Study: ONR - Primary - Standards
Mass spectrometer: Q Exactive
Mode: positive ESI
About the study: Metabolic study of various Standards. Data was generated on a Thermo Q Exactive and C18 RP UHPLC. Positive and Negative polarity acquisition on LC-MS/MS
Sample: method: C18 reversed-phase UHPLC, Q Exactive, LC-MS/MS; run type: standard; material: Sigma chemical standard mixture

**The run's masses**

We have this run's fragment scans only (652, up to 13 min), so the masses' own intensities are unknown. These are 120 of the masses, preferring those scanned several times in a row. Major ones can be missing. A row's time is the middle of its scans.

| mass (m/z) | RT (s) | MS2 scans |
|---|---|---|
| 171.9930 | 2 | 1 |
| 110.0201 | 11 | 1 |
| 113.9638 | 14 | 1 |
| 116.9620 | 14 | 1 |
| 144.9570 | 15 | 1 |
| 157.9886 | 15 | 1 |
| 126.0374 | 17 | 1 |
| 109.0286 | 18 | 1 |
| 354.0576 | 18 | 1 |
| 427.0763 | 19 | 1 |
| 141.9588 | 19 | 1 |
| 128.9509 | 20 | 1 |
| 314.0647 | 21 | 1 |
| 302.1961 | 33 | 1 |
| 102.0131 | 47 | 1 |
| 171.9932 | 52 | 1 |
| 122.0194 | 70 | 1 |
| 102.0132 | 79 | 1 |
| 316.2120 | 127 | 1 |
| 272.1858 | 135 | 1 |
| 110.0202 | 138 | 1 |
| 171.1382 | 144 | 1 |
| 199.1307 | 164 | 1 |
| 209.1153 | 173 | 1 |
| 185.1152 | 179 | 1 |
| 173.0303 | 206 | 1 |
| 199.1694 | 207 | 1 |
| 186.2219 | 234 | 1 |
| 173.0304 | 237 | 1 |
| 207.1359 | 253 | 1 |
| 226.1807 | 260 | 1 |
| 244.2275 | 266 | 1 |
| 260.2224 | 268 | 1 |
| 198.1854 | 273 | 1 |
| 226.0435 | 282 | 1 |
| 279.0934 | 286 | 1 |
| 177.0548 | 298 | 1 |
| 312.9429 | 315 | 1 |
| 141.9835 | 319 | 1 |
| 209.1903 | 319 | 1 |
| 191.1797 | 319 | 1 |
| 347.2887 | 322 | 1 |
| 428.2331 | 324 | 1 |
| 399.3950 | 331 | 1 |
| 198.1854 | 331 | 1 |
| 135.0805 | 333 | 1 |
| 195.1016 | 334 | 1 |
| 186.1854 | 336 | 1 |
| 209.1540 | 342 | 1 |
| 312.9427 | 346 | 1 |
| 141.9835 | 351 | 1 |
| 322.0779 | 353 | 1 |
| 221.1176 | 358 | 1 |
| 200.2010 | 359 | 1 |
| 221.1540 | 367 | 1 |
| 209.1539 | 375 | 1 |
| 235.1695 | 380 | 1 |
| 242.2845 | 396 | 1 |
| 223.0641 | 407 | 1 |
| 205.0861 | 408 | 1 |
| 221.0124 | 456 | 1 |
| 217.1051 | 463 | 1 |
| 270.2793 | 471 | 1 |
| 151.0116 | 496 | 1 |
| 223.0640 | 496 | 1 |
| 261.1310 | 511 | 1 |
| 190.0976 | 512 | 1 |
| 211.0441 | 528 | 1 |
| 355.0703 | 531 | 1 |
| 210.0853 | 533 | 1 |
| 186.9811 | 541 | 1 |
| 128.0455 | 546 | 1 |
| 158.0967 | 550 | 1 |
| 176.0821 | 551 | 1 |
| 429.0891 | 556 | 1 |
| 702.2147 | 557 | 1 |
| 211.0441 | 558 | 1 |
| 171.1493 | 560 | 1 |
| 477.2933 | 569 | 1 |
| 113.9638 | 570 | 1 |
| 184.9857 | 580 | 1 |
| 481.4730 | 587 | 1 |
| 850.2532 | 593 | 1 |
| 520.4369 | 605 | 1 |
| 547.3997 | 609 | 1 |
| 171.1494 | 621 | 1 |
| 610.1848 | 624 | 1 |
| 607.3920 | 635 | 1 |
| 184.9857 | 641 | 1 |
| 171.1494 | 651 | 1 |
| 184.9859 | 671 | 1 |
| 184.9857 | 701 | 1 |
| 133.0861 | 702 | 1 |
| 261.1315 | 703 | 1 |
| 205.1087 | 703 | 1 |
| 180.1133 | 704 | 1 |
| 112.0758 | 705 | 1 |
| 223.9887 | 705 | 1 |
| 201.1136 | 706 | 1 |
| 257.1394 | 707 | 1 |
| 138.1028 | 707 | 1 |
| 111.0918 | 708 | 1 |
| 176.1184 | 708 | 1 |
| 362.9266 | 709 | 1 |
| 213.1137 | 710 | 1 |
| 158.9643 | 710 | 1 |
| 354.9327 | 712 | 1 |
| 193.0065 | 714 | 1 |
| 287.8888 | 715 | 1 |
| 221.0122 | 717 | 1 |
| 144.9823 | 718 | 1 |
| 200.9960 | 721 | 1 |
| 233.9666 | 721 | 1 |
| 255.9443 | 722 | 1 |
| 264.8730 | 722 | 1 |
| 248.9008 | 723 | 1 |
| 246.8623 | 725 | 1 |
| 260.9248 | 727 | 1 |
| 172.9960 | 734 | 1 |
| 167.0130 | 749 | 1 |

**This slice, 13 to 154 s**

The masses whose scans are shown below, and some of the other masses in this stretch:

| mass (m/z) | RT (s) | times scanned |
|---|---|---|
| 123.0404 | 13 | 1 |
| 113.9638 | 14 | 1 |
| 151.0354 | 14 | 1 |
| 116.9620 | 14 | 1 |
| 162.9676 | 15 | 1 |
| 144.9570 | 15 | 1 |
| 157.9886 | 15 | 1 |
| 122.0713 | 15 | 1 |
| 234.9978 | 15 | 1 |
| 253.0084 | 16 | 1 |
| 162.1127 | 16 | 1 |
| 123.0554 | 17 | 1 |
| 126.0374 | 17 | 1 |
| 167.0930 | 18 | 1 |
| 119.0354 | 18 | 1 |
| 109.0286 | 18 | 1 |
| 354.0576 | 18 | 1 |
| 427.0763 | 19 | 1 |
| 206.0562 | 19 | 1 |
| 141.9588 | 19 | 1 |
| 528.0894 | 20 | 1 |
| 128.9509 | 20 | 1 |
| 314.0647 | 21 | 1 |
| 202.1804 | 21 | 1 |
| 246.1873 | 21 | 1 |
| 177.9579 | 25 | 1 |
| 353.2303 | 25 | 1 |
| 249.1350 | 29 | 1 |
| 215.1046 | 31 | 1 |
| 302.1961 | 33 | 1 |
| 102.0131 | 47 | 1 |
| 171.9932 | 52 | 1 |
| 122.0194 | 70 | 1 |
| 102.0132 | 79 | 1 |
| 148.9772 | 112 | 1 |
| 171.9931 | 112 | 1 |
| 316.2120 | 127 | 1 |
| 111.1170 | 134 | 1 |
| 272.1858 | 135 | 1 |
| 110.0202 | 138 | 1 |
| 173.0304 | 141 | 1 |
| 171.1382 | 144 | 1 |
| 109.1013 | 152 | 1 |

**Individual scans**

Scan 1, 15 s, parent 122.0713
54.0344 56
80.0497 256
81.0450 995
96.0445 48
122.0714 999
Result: Ion formula C6H8N3+; adduct and structure open. May be an in-source fragment. Confidence 1.00.
Peak formulas, by exact mass:
  54.0344 C3H4N+ loss of C3H4N2
  80.0497 C5H6N+ loss of CH2N2
  81.0450 C4H5N2+ loss of C2H3N
  122.0714 C6H8N3+ (precursor)

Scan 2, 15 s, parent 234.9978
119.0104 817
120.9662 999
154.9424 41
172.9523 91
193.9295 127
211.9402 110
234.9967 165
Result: Likely inorganic or metal-containing ion. Confidence 0.65.

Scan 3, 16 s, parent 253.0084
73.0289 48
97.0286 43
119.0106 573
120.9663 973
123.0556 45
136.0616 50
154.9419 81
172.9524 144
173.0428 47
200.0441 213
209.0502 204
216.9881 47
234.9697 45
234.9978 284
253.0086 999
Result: C5H11NaO8P+; most likely C5H11O8P as [M+Na]+. No structure assigned.

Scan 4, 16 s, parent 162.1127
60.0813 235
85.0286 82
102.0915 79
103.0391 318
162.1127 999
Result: Ion formula C7H16NO3+; adduct and structure open. Confidence 1.00.
Peak formulas, by exact mass:
  60.0813 C3H10N+ loss of C4H6O3
  85.0286 C4H5O2+
  102.0915 C5H12NO+ loss of C2H4O2
  103.0391 C4H7O3+ loss of C3H9N
  162.1127 C7H16NO3+ (precursor)

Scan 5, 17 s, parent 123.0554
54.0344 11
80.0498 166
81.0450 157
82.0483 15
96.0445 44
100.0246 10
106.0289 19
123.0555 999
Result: C6H7N2O+; most likely C6H6N2O as [M+H]+. No structure assigned. Confidence 0.96.
Peak formulas, by exact mass:
  54.0344 C3H4N+ loss of C3H3NO
  80.0498 C5H6N+ loss of HNCO
  81.0450 C4H5N2+ loss of C2H2O
  96.0445 C5H6NO+ loss of HCN
  106.0289 C6H4NO+ loss of NH3
  123.0555 C6H7N2O+ (precursor)
Candidates for C6H6N2O [M+H]+, with the chance of each:
  Nicotinamide, NC(=O)c1cccnc1 0.37
  other 0.63

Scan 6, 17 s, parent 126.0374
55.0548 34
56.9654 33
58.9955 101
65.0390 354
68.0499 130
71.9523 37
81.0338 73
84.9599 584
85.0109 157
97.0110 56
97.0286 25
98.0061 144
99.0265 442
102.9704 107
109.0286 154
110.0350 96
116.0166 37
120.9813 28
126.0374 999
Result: C6H8NS+; most likely C6H7NS as [M+H]+. No structure assigned. Confidence 0.74.
Peak formulas, by exact mass:
  55.0548 C4H7+ loss of C2HNS
  58.9955 C2H3S+ loss of C4H5N
  65.0390 C5H5+ loss of CH3NS
  68.0499 C4H6N+ loss of C2H2S
  85.0109 C4H5S+ loss of C2H3N
  97.0110 C5H5S+ loss of CH3N
  98.0061 C4H4NS+ loss of C2H4
  99.0265 C5H7S+ loss of HCN
  126.0374 C6H8NS+ (precursor)

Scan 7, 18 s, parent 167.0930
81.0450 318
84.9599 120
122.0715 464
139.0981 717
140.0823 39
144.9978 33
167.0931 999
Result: [M+H]+ of C7H10N4O; best candidate, uncertain: 4-amino-5-formamidomethyl-2-methylpyrimidine, Cc1ncc(CNC=O)c(N)n1. Confidence 0.65.
Peak formulas, by exact mass:
  81.0450 C4H5N2+ loss of C3H6N2O
  122.0715 C6H8N3+ loss of CH3NO
  139.0981 C6H11N4+ loss of CO
  140.0823 C6H10N3O+ loss of HCN
  167.0931 C7H11N4O+ (precursor)
Candidates for C7H10N4O [M+H]+, with the chance of each:
  4-amino-5-formamidomethyl-2-methylpyrimidine, Cc1ncc(CNC=O)c(N)n1 0.65
  other 0.35

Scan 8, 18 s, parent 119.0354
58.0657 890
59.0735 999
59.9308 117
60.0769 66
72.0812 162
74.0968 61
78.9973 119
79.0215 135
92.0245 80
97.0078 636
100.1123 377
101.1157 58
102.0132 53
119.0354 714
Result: Tentative composition C5H3N4+. This ion alone may not settle the call.

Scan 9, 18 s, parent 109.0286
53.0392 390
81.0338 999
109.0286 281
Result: Ion formula C6H5O2+; adduct and structure open. Confidence 1.00.
Peak formulas, by exact mass:
  53.0392 C4H5+ loss of C2O2
  81.0338 C5H5O+ loss of CO
  109.0286 C6H5O2+ (precursor)

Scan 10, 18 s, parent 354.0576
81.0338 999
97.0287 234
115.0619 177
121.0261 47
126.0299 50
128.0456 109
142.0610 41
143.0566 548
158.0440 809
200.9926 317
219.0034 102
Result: [M+Na]+ of C10H14N5O6P; best candidate, uncertain: Deoxyadenosine monophosphate, Nc1ncnc2c1ncn2C1CC(O)C(COP(=O)(O)O)O1. Confidence 0.53.
Peak formulas, by exact mass:
  81.0338 C5H5O+
  97.0287 C5H5O2+
  121.0261 C5H6NaO2+
  126.0299 C4H4N3O2+
  128.0456 C4H6N3O2+
  142.0610 C5H8N3O2+
  143.0566 C4H7N4O2+
  200.9926 C5H7NaO5P+ loss of C5H7N5O
Candidates for C10H14N5O6P [M+Na]+, with the chance of each:
  Deoxyadenosine monophosphate, Nc1ncnc2c1ncn2C1CC(O)C(COP(=O)(O)O)O1 0.53
  Nc1ncc2ncn(C3CC(O)C(COP(=O)(O)O)O3)c2n1 0.12
  other 0.35

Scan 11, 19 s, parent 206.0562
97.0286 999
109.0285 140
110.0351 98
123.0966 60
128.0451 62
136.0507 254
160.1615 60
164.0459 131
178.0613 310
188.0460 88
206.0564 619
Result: Ion formula C9H8N3O3+; adduct and structure open. Confidence 0.97.
Peak formulas, by exact mass:
  97.0286 C5H5O2+ loss of C4H3N3O
  109.0285 C6H5O2+ loss of C3H3N3O
  110.0351 C4H4N3O+ loss of C5H4O2
  136.0507 C6H6N3O+ loss of C3H2O2
  164.0459 C7H6N3O2+ loss of C2H2O
  178.0613 C8H8N3O2+ loss of CO
  188.0460 C9H6N3O2+ loss of H2O
  206.0564 C9H8N3O3+ (precursor)

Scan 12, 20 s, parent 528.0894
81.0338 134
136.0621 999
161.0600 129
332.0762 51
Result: Not annotated.

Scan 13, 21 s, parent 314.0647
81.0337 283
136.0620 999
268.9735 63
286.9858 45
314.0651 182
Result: [M+H]+ of C10H12N5O5P; best candidate, uncertain: 2'-Deoxyadenosine cyclic 3',5'-(hydrogen phosphate), Nc1ncnc2c1ncn2C1CC2OP(=O)(O)OCC2O1. Confidence 0.57.
Peak formulas, by exact mass:
  81.0337 C5H5O+
  136.0620 C5H6N5+ loss of C5H7O5P
  314.0651 C10H13N5O5P+ (precursor)
Candidates for C10H12N5O5P [M+H]+, with the chance of each:
  2'-Deoxyadenosine cyclic 3',5'-(hydrogen phosphate), Nc1ncnc2c1ncn2C1CC2OP(=O)(O)OCC2O1 0.57
  other 0.43

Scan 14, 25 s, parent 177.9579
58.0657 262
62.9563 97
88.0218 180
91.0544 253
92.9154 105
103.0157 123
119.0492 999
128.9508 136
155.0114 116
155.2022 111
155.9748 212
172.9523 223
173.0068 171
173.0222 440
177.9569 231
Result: Likely inorganic or metal-containing ion. A better scan would help confirm this. Confidence 0.78.

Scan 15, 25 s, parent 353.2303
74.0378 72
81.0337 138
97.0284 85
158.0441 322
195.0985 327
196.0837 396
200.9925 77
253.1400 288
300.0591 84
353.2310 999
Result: Unassigned.

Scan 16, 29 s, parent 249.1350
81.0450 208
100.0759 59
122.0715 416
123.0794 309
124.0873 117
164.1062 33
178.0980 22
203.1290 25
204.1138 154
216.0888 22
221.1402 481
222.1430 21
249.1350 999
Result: C12H17N4O2+; most likely C12H16N4O2 as [M+H]+. No structure assigned. Confidence 0.85.
Peak formulas, by exact mass:
  81.0450 C4H5N2+ loss of C8H12N2O2
  100.0759 C5H10NO+ loss of C7H7N3O
  122.0715 C6H8N3+ loss of C6H9NO2
  123.0794 C6H9N3+•
  124.0873 C6H10N3+ loss of C6H7NO2
  164.1062 C10H14NO+ loss of C2H3N3O
  178.0980 C9H12N3O+ loss of C3H5NO
  203.1290 C11H15N4+ loss of CH2O2
  204.1138 C11H14N3O+ loss of CH3NO
  249.1350 C12H17N4O2+ (precursor)
Candidates for C12H16N4O2 [M+H]+, with the chance of each:
  CC(=CC=CO)N(C=O)Cc1cnc(C)nc1N (in silico) 0.13
  other 0.87

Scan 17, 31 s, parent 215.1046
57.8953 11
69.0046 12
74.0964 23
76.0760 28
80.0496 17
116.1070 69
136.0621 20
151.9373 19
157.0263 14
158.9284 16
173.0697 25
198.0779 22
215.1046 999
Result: Losses from the precursor: NH3 to 198.0779.

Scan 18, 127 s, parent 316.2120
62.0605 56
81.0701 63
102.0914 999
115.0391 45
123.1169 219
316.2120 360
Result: C16H30NO5+; most likely C16H29NO5 as [M+H]+. No structure assigned. Confidence 0.92.
Peak formulas, by exact mass:
  62.0605 C2H8NO+
  81.0701 C6H9+
  102.0914 C5H12NO+
  115.0391 C5H7O3+
  123.1169 C9H15+ loss of C7H15NO5
  316.2120 C16H30NO5+ (precursor)
Candidates for C16H29NO5 [M+H]+, with the chance of each:
  COC(=O)CCC(=O)OCCN1C(C)(C)CC(O)CC1(C)C 0.11
  CC1(C)CC(OC(=O)CCCC(=O)O)CC(C)(C)N1CCO (in silico) 0.03
  COC(=O)CCC(=O)OC1CC(C)(C)N(CCO)C(C)(C)C1 (in silico) 0.03
  other 0.83

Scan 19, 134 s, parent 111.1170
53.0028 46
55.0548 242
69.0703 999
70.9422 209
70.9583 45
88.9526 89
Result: Ion formula C8H15+; adduct and structure open. Confidence 1.00.
Peak formulas, by exact mass:
  55.0548 C4H7+ loss of C4H8
  69.0703 C5H9+ loss of C3H6

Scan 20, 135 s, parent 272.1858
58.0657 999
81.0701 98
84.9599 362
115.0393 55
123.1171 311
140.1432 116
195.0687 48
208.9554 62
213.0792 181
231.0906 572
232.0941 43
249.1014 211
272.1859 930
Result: C14H26NO4+; most likely C14H25NO4 as [M+H]+. No structure assigned. Confidence 0.98.
Peak formulas, by exact mass:
  58.0657 C3H8N+
  81.0701 C6H9+ loss of C8H17NO4
  115.0393 C5H7O3+ loss of C9H19NO
  123.1171 C9H15+ loss of C5H11NO4
  140.1432 C9H18N+ loss of C5H8O4
  272.1859 C14H26NO4+ (precursor)
Candidates for C14H25NO4 [M+H]+, with the chance of each:
  CC1(C)CC(OC(=O)CCCC(=O)O)CC(C)(C)N1 0.43
  COC(=O)CCC(=O)OC1CC(C)(C)NC(C)(C)C1 0.24
  CC(CC(=O)OC1CC(C)(C)NC(C)(C)C1)C(=O)O 0.10
  other 0.23

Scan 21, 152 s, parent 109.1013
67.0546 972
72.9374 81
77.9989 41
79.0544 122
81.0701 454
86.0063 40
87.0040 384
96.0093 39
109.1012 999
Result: Ion formula C8H13+; adduct and structure open. Confidence 1.00.
Peak formulas, by exact mass:
  67.0546 C5H7+ loss of C3H6
  79.0544 C6H7+ loss of C2H6
  81.0701 C6H9+ loss of C2H4
  109.1012 C8H13+ (precursor)

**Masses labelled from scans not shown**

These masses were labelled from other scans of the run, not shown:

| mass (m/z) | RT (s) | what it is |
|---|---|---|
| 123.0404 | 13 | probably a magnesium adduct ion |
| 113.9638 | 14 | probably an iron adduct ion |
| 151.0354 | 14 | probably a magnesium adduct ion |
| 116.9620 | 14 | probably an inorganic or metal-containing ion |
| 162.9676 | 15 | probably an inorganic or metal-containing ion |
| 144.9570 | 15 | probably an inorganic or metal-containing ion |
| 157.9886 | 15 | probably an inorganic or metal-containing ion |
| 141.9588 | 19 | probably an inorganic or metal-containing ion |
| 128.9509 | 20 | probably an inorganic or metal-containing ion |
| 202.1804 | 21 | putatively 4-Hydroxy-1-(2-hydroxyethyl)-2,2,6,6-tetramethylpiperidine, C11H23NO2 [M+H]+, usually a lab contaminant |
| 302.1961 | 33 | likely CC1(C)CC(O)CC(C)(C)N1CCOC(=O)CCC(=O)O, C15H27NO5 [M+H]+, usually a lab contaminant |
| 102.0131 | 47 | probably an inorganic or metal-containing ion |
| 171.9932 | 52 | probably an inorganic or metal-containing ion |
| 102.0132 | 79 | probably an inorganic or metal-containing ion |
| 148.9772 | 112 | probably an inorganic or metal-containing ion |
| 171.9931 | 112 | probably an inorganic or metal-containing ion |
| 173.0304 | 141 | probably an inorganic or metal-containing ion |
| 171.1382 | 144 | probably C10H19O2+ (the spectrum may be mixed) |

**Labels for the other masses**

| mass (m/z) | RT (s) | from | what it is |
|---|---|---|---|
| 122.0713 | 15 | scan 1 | C6H8N3+ |
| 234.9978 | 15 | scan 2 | probably an inorganic or metal-containing ion |
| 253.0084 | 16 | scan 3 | probably C5H11O8P [M+Na]+ |
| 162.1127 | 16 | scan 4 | C7H16NO3+ |
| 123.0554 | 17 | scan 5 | probably C6H6N2O [M+H]+ |
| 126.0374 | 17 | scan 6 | probably C6H7NS [M+H]+ |
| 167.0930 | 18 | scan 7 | tentatively 4-amino-5-formamidomethyl-2-methylpyrimidine, C7H10N4O [M+H]+ |
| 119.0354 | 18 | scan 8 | tentatively C5H3N4+ |
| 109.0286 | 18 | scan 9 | C6H5O2+ |
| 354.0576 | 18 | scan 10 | tentatively Deoxyadenosine monophosphate, C10H14N5O6P [M+Na]+ |
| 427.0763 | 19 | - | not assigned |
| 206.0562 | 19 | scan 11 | C9H8N3O3+ |
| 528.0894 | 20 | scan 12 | not assigned |
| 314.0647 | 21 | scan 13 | tentatively 2'-Deoxyadenosine cyclic 3',5'-(hydrogen phosphate), C10H12N5O5P [M+H]+ |
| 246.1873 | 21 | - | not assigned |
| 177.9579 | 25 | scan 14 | probably an inorganic or metal-containing ion |
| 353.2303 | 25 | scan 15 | not assigned |
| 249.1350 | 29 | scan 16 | probably C12H16N4O2 [M+H]+ |
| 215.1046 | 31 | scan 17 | not assigned |
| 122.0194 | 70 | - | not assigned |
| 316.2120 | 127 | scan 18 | probably C16H29NO5 [M+H]+ |
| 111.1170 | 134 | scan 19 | C8H15+ |
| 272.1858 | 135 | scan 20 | probably C14H25NO4 [M+H]+ |
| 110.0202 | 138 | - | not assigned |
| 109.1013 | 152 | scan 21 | C8H13+ |